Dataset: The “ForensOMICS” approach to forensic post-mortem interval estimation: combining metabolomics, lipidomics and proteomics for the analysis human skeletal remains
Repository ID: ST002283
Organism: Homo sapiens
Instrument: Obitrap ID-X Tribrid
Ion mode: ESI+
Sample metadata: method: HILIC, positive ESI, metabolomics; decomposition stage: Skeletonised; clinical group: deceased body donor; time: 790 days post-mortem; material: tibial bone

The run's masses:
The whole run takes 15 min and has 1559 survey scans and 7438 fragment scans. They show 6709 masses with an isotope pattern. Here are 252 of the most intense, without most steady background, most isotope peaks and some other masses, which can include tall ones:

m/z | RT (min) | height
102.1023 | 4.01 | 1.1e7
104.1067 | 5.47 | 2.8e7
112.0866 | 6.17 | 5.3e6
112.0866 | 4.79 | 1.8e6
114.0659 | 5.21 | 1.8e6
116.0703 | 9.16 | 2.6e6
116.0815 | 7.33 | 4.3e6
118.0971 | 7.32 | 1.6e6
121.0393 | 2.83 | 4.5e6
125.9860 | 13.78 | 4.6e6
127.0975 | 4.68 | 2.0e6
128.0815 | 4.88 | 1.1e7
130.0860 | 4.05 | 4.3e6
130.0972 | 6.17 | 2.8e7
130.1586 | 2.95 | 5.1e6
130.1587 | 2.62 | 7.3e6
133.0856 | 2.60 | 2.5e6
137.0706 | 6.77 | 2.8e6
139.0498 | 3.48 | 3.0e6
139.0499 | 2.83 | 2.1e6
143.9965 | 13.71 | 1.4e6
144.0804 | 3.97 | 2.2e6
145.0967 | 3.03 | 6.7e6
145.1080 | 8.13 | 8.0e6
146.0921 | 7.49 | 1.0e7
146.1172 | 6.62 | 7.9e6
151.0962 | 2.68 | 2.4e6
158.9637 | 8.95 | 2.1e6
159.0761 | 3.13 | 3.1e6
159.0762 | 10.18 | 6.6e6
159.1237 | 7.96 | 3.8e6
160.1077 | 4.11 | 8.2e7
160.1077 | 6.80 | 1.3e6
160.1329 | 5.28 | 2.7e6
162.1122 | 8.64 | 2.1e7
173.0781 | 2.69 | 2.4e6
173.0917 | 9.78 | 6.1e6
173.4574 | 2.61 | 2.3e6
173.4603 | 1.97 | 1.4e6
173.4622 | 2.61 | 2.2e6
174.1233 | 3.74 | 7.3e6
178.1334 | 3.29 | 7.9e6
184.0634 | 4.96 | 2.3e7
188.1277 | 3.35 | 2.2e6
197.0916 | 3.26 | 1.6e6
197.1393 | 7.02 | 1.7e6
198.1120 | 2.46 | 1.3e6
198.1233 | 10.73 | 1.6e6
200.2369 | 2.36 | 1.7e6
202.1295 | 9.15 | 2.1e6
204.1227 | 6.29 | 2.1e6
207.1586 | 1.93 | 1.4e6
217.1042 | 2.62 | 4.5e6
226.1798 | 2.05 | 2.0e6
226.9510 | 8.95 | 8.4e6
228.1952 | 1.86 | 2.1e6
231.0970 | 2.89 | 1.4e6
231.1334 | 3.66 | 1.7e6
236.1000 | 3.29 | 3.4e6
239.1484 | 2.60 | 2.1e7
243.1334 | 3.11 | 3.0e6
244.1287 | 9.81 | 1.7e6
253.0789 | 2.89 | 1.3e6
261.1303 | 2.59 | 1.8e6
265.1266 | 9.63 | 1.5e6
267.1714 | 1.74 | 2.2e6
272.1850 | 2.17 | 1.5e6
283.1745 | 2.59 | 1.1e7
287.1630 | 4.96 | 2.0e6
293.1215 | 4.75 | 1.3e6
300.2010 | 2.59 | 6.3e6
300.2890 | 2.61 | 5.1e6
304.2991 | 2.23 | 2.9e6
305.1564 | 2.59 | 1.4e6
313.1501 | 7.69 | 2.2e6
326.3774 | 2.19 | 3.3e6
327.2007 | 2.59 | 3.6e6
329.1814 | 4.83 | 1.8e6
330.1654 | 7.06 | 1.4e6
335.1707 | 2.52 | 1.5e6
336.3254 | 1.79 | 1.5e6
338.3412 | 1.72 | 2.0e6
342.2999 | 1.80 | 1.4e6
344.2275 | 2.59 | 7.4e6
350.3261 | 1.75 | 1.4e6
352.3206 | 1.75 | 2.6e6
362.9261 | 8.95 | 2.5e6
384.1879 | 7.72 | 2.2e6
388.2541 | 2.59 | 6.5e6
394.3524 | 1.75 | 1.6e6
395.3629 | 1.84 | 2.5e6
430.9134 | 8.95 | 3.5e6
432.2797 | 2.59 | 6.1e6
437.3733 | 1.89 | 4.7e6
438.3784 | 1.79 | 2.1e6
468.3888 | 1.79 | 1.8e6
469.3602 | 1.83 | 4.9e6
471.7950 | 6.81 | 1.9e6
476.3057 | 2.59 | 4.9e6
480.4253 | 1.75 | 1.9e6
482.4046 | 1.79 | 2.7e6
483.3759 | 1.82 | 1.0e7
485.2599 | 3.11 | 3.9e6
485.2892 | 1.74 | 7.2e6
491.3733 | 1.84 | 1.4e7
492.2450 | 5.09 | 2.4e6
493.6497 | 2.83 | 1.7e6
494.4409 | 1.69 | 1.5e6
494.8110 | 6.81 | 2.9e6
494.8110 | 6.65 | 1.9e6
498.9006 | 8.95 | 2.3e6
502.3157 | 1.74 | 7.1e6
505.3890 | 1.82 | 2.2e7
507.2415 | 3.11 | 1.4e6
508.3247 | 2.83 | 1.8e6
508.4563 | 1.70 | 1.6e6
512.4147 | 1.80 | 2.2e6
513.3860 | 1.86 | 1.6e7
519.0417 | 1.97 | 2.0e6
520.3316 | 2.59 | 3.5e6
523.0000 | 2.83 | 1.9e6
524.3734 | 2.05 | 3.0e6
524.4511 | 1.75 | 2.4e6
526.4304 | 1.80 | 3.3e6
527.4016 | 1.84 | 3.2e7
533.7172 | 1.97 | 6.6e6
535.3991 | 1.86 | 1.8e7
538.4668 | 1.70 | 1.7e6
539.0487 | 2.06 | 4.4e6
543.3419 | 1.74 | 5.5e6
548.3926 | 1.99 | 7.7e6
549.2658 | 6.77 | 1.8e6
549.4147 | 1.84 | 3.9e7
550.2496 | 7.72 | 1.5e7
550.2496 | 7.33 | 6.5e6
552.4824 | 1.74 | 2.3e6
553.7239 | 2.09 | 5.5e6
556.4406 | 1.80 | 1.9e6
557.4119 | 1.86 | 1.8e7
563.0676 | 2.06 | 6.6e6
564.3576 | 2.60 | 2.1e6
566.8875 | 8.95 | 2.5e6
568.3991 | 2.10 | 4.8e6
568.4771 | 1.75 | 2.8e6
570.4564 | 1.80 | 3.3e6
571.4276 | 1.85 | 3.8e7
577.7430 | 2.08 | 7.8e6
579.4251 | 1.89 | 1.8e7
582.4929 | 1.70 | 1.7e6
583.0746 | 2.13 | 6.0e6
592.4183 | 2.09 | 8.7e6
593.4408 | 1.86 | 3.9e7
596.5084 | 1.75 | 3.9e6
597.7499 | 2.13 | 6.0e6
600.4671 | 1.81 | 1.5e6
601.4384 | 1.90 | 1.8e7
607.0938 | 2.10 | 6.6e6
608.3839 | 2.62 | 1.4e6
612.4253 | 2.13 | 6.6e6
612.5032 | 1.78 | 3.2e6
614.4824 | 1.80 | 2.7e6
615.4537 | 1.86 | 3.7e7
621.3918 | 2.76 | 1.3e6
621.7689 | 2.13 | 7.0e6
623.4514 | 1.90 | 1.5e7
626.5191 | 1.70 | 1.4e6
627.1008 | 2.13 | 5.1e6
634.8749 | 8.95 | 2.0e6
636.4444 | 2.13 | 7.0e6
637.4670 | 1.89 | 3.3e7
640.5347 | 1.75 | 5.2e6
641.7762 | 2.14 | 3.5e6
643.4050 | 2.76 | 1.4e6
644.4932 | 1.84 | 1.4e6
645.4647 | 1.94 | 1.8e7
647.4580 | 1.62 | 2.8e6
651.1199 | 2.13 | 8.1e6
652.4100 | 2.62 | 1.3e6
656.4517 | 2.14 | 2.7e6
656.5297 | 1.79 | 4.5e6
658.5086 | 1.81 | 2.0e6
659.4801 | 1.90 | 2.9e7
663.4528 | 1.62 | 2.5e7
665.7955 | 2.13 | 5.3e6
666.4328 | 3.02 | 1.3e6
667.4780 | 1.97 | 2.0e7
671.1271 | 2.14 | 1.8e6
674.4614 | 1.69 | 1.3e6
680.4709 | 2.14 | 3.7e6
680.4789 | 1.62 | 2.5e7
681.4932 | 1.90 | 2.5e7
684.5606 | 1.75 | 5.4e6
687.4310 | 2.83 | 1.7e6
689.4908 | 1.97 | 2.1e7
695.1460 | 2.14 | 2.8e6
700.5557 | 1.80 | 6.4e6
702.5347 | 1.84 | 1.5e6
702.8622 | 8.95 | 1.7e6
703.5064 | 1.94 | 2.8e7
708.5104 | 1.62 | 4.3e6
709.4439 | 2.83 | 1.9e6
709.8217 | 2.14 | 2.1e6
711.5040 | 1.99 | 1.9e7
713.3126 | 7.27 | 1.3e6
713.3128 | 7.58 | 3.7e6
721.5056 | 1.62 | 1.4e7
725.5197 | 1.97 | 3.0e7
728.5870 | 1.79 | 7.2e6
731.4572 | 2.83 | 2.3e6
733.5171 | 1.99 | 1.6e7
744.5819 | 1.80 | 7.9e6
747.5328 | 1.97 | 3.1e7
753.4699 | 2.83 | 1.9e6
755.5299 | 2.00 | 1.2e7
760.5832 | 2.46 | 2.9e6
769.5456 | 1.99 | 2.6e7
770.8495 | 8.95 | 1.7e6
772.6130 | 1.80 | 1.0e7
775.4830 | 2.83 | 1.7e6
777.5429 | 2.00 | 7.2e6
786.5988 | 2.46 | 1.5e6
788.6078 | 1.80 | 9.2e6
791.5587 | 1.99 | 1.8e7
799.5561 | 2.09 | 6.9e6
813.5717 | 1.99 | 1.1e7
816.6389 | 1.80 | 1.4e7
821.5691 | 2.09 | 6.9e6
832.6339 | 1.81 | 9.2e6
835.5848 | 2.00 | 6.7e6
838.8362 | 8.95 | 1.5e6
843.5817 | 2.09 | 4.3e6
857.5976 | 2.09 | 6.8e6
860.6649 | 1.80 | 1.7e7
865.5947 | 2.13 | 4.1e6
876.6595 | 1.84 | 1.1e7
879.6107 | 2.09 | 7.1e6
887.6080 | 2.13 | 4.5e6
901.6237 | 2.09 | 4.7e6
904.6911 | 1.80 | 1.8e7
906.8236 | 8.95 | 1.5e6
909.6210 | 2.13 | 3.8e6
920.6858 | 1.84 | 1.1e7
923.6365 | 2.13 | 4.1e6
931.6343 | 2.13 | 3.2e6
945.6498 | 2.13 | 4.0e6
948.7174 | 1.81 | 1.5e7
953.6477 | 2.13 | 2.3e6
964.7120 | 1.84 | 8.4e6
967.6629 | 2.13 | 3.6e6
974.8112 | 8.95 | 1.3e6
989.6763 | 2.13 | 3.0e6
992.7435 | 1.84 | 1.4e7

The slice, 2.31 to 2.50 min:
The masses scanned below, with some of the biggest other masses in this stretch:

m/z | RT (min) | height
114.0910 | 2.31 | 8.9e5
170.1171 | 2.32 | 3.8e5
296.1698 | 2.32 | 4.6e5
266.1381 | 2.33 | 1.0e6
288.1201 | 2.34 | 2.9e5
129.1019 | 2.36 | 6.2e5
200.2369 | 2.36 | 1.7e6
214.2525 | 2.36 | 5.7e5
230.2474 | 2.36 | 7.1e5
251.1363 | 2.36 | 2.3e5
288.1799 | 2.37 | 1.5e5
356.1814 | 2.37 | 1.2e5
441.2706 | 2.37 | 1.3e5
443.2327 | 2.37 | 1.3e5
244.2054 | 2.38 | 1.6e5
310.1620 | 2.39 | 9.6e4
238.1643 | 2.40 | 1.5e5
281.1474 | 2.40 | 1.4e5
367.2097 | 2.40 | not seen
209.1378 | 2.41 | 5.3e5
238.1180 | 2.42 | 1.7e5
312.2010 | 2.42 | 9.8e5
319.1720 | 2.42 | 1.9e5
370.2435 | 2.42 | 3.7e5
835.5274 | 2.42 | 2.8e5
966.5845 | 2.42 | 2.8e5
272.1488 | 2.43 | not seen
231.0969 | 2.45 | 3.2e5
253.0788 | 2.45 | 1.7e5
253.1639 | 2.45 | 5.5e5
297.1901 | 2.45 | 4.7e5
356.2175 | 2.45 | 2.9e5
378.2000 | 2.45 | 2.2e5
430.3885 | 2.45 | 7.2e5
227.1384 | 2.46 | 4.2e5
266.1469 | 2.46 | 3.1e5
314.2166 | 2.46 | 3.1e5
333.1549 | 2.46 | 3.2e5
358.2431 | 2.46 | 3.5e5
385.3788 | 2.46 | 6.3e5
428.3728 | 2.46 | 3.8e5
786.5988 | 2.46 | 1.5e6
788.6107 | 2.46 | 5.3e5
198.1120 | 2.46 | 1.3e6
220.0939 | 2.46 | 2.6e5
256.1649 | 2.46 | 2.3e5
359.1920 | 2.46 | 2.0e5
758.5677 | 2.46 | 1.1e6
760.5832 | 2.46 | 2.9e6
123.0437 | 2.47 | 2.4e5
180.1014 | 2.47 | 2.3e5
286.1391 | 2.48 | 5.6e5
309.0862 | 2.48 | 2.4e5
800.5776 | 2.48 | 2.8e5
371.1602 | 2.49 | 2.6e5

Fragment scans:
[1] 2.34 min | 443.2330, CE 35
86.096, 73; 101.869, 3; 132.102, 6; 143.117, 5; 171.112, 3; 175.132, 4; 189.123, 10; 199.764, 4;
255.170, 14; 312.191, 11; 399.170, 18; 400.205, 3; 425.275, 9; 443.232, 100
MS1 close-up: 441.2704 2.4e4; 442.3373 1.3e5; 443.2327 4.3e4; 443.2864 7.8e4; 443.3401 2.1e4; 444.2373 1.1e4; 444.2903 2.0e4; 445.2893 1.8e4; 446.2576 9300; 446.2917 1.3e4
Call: Best ion formula, uncertain: C28H31N2O3+. A better scan would help confirm this. The spectrum may be mixed.
Peak formulas, by exact mass: 443.232 precursor | 255.170 C13H23N2O3+ | 189.123 C8H17N2O3+ | 175.132 C9H19O3+ | 171.112 C8H15N2O2+ | 143.117 C7H15N2O+ | 132.102 C6H14NO2+ | 86.096 C5H12N+

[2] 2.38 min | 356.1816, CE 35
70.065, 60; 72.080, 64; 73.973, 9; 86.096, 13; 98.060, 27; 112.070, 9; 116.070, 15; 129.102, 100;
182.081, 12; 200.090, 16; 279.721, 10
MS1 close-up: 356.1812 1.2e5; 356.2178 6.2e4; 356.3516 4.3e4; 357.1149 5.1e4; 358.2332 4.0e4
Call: Best ion formula, uncertain: C16H26N3O6+.
Peak formulas, by exact mass: 200.090 C9H14NO4+ | 182.081 C9H12NO3+ | 129.102 C6H13N2O+ | 116.070 C5H10NO2+ | 98.060 C5H8NO+ | 86.096 C5H12N+ | 72.080 C4H10N+ | 70.065 C4H8N+

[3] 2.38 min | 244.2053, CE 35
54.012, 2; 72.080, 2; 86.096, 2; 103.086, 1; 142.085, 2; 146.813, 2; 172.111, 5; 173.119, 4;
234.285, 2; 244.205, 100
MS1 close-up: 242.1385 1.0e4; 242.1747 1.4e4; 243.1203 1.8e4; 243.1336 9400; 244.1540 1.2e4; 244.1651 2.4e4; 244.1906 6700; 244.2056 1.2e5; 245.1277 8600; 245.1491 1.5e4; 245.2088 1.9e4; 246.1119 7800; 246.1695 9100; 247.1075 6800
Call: C17H26N+; most likely C17H25N as [M+H]+. No structure assigned.
Peak formulas, by exact mass: 244.205 precursor | 173.119 C12H15N+• | 172.111 C12H14N+ | 86.096 C5H12N+ | 72.080 C4H10N+
Ranked candidates for C17H25N [M+H]+: Phencyclidine, c1ccc(C2(N3CCCCC3)CCCCC2)cc1: 11% | other: 89%

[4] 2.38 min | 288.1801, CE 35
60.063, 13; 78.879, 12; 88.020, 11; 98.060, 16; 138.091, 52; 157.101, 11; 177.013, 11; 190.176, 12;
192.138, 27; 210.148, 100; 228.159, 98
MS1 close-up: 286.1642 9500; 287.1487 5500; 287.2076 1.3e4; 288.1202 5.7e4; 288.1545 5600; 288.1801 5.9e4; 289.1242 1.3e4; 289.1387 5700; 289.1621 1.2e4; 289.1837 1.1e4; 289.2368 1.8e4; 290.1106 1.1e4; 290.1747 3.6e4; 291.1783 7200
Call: Best ion formula, uncertain: C14H26NO5+. The spectrum may be mixed.
Peak formulas, by exact mass: 228.159 C12H22NO3+ | 210.148 C12H20NO2+ | 192.138 C12H18NO+ | 157.101 C12H13+ | 138.091 C8H12NO+ | 98.060 C5H8NO+

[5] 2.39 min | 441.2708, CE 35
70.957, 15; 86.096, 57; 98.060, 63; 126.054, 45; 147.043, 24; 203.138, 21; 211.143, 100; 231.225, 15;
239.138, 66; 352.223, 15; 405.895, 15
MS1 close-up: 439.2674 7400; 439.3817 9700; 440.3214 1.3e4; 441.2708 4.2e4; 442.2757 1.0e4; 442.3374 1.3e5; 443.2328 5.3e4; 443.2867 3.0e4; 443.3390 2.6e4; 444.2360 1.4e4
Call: Best ion formula, uncertain: C24H38N2NaO4+. This ion alone may not settle the call.
Peak formulas, by exact mass: 352.223 C21H31NNaO2+ | 239.138 C12H19N2O3+ | 211.143 C11H19N2O2+ | 203.138 C9H19N2O3+ | 147.043 C9H7O2+ | 126.054 C6H8NO2+ | 98.060 C5H8NO+ | 86.096 C5H12N+

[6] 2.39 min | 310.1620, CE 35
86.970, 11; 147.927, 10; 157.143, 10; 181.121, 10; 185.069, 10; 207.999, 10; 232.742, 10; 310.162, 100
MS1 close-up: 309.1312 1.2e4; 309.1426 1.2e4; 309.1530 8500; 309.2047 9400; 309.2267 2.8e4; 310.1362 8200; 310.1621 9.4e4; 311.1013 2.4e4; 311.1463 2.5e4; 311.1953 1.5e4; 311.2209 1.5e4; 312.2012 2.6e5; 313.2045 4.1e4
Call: Best ion formula, uncertain: C14H25NNaO5+. This ion alone may not settle the call.

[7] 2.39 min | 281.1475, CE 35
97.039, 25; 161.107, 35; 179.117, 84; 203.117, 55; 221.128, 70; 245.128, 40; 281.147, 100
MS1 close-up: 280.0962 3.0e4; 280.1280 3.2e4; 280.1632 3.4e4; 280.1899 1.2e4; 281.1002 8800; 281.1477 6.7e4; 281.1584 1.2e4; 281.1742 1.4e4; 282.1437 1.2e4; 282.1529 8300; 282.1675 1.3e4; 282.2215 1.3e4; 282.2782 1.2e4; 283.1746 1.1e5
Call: Best ion formula, uncertain: C12H22N2NaO4+. A better scan would help confirm this.
Peak formulas, by exact mass: 281.147 precursor | 221.128 C12H17N2O2+ | 203.117 C12H15N2O+ | 179.117 C10H15N2O+ | 161.107 C10H13N2+ | 97.039 C4H5N2O+

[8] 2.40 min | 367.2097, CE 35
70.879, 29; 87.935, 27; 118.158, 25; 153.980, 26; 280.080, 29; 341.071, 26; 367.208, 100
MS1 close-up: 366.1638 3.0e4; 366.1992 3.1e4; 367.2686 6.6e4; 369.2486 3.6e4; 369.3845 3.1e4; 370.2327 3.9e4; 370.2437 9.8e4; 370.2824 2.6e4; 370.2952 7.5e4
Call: Best ion formula, uncertain: C18H32NaO6+. A better scan would help confirm this. Much of the strong signal is not assigned to this ion.

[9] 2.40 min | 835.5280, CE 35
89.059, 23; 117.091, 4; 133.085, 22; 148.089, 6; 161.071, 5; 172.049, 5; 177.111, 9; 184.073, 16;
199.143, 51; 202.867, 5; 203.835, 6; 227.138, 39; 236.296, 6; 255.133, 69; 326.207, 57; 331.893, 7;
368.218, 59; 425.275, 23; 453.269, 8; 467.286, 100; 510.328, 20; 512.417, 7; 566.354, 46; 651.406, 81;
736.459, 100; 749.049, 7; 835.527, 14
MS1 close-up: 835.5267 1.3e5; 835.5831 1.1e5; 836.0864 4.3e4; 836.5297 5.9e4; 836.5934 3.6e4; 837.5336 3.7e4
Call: No formula scored well. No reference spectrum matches. The spectrum may be mixed.

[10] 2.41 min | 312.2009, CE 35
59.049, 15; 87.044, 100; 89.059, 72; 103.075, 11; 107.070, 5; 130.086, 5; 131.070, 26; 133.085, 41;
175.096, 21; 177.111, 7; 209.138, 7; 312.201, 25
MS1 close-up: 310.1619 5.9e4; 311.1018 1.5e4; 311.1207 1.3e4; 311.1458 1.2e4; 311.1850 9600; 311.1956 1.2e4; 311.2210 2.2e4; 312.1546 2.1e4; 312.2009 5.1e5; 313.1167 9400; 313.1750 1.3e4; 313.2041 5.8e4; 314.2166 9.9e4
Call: C13H30NO7+; most likely C13H26O7 as [M+NH4]+. No structure assigned.
Peak formulas, by exact mass: 312.201 precursor | 209.138 C9H21O5+ | 177.111 C8H17O4+ | 133.085 C6H13O3+ | 131.070 C6H11O3+ | 107.070 C4H11O3+ | 103.075 C5H11O2+ | 89.059 C4H9O2+ | 87.044 C4H7O2+ | 59.049 C3H7O+
Ranked candidates for C13H26O7 [M+NH4]+: COCCOCCOCCOCCOCCC(=O)OC: 29% | OCCOCCOCCOCCOCCOCC1CO1: 4% | COCCOCCOCCOCCOCCOCC=O: 4% | other: 63%

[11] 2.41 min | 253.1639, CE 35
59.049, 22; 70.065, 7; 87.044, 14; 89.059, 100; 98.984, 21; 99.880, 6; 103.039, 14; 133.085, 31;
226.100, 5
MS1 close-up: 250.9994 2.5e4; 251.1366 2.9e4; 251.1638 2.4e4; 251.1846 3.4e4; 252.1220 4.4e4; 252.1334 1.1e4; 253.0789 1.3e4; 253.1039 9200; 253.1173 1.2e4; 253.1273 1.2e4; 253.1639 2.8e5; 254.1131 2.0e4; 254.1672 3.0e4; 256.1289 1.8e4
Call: C11H25O6+; most likely C11H24O6 as [M+H]+. No structure assigned. Likely class: Organooxygen compounds.
Peak formulas, by exact mass: 133.085 C6H13O3+ | 103.039 C4H7O3+ | 89.059 C4H9O2+ | 87.044 C4H7O2+ | 59.049 C3H7O+
Ranked candidates for C11H24O6 [M+H]+: 2,5,8,11,14-Pentaoxahexadecan-16-ol, COCCOCCOCCOCCOCCO: 9% | COCCOCCOCOCCOCCOC: 3% | other: 88%

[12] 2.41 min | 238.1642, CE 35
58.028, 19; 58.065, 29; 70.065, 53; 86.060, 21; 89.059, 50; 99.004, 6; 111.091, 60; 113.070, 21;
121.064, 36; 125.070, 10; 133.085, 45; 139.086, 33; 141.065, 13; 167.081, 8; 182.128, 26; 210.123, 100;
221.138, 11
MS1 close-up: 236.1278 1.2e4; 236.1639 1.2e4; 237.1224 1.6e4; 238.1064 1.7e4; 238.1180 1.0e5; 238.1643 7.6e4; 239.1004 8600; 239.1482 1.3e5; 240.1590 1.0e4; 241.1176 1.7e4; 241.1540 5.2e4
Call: Best ion formula, uncertain: C10H24NO5+. The spectrum may be mixed.
Peak formulas, by exact mass: 221.138 C10H21O5+ | 133.085 C6H13O3+ | 121.064 C8H9O+ | 89.059 C4H9O2+

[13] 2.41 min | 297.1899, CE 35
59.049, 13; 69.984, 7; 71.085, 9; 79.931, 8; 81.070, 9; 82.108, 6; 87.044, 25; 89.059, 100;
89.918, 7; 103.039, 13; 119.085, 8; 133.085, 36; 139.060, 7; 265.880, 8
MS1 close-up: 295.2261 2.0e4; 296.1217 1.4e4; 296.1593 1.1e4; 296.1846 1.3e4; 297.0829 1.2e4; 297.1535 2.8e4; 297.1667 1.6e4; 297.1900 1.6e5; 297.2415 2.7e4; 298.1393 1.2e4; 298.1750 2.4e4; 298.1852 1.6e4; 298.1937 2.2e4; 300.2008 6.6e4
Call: C13H29O7+; most likely C13H28O7 as [M+H]+. No structure assigned. Likely class: Organooxygen compounds.
Peak formulas, by exact mass: 139.060 C4H11O5+ | 133.085 C6H13O3+ | 119.085 C9H11+ | 103.039 C4H7O3+ | 89.059 C4H9O2+ | 87.044 C4H7O2+ | 81.070 C6H9+ | 71.085 C5H11+ | 59.049 C3H7O+
Ranked candidates for C13H28O7 [M+H]+: hexaethylene glycol monomethyl ether, COCCOCCOCCOCCOCCOCCO: 19% | CC(CO)OCCOCCOCCOCCOCCO (in silico): 11% | OCCCOCCOCCOCCOCCOCCO: 10% | CC(O)COCCOCCOCCOCCOCCO: 9% | other: 51%

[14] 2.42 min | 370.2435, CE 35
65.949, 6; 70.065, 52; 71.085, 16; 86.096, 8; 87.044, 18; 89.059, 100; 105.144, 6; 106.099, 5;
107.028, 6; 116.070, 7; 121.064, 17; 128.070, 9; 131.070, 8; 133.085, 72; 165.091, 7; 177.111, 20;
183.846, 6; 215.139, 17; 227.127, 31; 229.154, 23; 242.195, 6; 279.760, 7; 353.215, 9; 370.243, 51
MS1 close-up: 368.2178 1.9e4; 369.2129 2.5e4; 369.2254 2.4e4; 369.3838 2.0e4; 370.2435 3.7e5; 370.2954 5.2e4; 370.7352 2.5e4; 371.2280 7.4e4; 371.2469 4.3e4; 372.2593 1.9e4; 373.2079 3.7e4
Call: Formula candidates: C16H36NO8+, score 0.38. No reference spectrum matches.

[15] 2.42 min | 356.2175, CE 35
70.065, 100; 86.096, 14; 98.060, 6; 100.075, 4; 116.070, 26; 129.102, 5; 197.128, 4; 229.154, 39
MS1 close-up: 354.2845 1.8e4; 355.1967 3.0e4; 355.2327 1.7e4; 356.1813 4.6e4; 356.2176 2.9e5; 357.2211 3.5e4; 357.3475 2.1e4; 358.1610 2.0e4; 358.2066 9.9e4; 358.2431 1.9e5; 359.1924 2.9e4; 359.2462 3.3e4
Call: C17H30N3O5+; most likely C17H29N3O5 as [M+H]+. No structure assigned. Likely class: Carboxylic acids and derivatives.
Peak formulas, by exact mass: 229.154 C11H21N2O3+ | 197.128 C10H17N2O2+ | 129.102 C6H13N2O+ | 116.070 C5H10NO2+ | 100.075 C5H10NO+ | 98.060 C5H8NO+ | 86.096 C5H12N+ | 70.065 C4H8N+

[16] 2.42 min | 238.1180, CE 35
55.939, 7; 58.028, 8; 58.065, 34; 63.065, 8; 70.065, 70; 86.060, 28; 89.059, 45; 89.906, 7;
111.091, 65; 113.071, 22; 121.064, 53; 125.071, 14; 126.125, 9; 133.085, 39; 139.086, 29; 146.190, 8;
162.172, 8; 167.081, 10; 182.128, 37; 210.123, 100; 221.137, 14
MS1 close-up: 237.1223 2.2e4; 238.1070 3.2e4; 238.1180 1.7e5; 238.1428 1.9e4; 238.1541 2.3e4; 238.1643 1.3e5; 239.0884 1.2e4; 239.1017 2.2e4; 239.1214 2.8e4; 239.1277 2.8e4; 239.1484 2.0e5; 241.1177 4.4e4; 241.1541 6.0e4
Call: Best ion formula, uncertain: C11H16N3O3+. The spectrum may be mixed.
Peak formulas, by exact mass: 210.123 C10H16N3O2+ | 182.128 C9H16N3O+ | 167.081 C8H11N2O2+ | 139.086 C7H11N2O+ | 125.071 C6H9N2O+ | 121.064 C8H9O+ | 113.071 C5H9N2O+ | 111.091 C6H11N2+ | 86.060 C4H8NO+ | 70.065 C4H8N+ | 58.065 C3H8N+ | 58.028 C2H4NO+

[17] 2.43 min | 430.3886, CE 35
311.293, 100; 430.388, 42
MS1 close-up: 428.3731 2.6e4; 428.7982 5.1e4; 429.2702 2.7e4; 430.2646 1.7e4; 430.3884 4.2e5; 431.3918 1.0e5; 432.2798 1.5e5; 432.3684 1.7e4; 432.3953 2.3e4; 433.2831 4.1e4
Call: Composition C25H52NO4+; not identified further. Likely class: Fatty Acyls.
Peak formulas, by exact mass: 430.388 precursor | 311.293 C20H39O2+

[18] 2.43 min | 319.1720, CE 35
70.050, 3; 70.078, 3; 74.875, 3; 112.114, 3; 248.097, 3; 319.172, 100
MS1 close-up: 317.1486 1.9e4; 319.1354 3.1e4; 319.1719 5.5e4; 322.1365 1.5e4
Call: Composition C13H28NaO7+; not identified further. This ion alone may not settle the call.

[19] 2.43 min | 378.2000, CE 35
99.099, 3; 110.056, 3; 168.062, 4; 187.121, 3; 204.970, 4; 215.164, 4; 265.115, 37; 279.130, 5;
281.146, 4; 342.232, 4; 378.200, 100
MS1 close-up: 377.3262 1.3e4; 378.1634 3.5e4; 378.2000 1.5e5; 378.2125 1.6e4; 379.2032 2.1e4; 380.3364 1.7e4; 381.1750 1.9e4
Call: Comes out with scan 15, and the two masses fit one molecule, C17H29N3O5, as [M+H]+ there and [M+Na]+ here. The ion is then C17H29N3NaO5+.
Peak formulas, by exact mass: 378.200 precursor | 281.146 C12H22N2NaO4+ | 279.130 C12H20N2NaO4+ | 265.115 C11H18N2NaO4+ | 215.164 C12H23O3+ | 168.062 C6H11NNaO3+

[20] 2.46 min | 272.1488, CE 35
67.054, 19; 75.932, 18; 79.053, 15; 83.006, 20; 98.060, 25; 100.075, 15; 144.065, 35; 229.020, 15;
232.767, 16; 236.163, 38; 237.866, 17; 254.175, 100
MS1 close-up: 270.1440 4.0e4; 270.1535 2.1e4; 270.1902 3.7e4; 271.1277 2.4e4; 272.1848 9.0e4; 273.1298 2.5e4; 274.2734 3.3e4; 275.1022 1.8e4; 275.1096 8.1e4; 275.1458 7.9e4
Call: Composition C13H22NO5+; not identified further. A better scan would help confirm this. Much of the strong signal is not assigned to this ion.

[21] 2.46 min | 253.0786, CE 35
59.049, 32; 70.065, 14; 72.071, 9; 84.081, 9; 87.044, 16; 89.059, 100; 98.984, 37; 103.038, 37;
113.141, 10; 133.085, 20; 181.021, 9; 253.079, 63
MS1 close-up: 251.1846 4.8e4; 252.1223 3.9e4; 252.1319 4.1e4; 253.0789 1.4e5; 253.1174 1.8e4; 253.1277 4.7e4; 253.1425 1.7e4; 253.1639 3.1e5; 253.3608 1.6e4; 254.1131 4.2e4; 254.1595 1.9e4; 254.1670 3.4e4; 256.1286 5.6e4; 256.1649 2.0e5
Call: Composition C9H14N2NaO5+; not identified further. Likely class: Carboxylic acids and derivatives. This ion alone may not settle the call.
Peak formulas, by exact mass: 253.079 precursor | 181.021 C5H6N2NaO4+ | 133.085 C6H13O3+ | 103.038 C4H7O3+ | 89.059 C4H9O2+ | 87.044 C4H7O2+ | 84.081 C5H10N+ | 70.065 C4H8N+ | 59.049 C3H7O+

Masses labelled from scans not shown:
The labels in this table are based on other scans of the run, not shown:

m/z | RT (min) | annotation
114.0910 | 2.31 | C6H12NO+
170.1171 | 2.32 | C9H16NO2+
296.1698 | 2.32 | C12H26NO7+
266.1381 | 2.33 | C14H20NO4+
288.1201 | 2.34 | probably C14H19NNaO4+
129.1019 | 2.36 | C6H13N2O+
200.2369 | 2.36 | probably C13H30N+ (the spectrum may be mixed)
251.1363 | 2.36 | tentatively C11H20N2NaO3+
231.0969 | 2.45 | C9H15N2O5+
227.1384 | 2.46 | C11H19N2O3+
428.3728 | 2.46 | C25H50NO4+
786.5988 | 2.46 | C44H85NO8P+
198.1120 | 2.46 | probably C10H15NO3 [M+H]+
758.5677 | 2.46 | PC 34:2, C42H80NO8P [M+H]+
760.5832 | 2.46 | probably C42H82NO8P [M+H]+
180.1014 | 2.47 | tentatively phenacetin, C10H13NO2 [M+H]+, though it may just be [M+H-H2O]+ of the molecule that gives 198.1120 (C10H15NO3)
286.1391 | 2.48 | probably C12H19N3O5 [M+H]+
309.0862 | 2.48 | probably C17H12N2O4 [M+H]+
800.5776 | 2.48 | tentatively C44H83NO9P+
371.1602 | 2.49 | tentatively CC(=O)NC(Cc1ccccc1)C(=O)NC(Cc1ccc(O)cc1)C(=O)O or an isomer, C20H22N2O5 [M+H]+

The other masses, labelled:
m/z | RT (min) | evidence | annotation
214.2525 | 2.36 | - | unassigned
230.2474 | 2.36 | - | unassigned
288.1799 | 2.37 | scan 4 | tentatively C14H26NO5+ (the spectrum may be mixed)
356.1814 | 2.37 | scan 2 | tentatively C16H26N3O6+
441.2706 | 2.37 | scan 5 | tentatively C24H38N2NaO4+
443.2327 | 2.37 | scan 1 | tentatively C28H31N2O3+ (the spectrum may be mixed)
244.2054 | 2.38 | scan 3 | probably C17H25N [M+H]+
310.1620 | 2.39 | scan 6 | tentatively C14H25NNaO5+
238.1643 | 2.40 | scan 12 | tentatively C10H24NO5+ (the spectrum may be mixed)
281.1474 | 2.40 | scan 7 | tentatively C12H22N2NaO4+
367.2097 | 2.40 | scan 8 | tentatively C18H32NaO6+ (the spectrum may be mixed) (not in the survey scan, so doubtful)
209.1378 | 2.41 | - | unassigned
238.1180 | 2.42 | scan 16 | tentatively C11H16N3O3+ (the spectrum may be mixed)
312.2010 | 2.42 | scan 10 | probably C13H26O7 [M+NH4]+
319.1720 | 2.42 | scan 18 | probably C13H28NaO7+
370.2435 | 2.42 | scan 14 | unassigned
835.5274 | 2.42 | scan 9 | unassigned
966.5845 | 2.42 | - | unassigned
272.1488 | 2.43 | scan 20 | probably C13H22NO5+ (the spectrum may be mixed) (not in the survey scan, so doubtful)
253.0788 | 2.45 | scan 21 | probably C9H14N2NaO5+
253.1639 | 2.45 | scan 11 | probably C11H24O6 [M+H]+
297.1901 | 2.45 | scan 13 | probably C13H28O7 [M+H]+
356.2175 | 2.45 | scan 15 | probably C17H29N3O5 [M+H]+
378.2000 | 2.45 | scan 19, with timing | probably [M+Na]+ of the molecule that gives 356.2175 (C17H29N3O5)
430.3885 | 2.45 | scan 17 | C25H52NO4+
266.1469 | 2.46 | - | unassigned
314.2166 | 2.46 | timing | probably [M+NH4]+ of the molecule that gives 297.1901 (C13H28O7)
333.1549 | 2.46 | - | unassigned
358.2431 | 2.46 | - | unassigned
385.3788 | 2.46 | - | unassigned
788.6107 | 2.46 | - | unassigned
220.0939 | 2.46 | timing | probably [M+Na]+ of the molecule that gives 198.1120 (C10H15NO3)
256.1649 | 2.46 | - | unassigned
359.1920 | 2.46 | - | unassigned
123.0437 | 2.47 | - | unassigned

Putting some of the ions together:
- At 2.45 min, 2 masses probably come from one molecule, C13H28O7: 297.1901 [M+H]+ and 314.2166 [M+NH4]+.
- At 2.45 min, 2 masses probably come from one molecule, C17H29N3O5: 356.2175 [M+H]+ and 378.2000 [M+Na]+.
- At 2.46 min, 2 masses probably come from one molecule, C10H15NO3: 198.1120 [M+H]+ and 220.0939 [M+Na]+.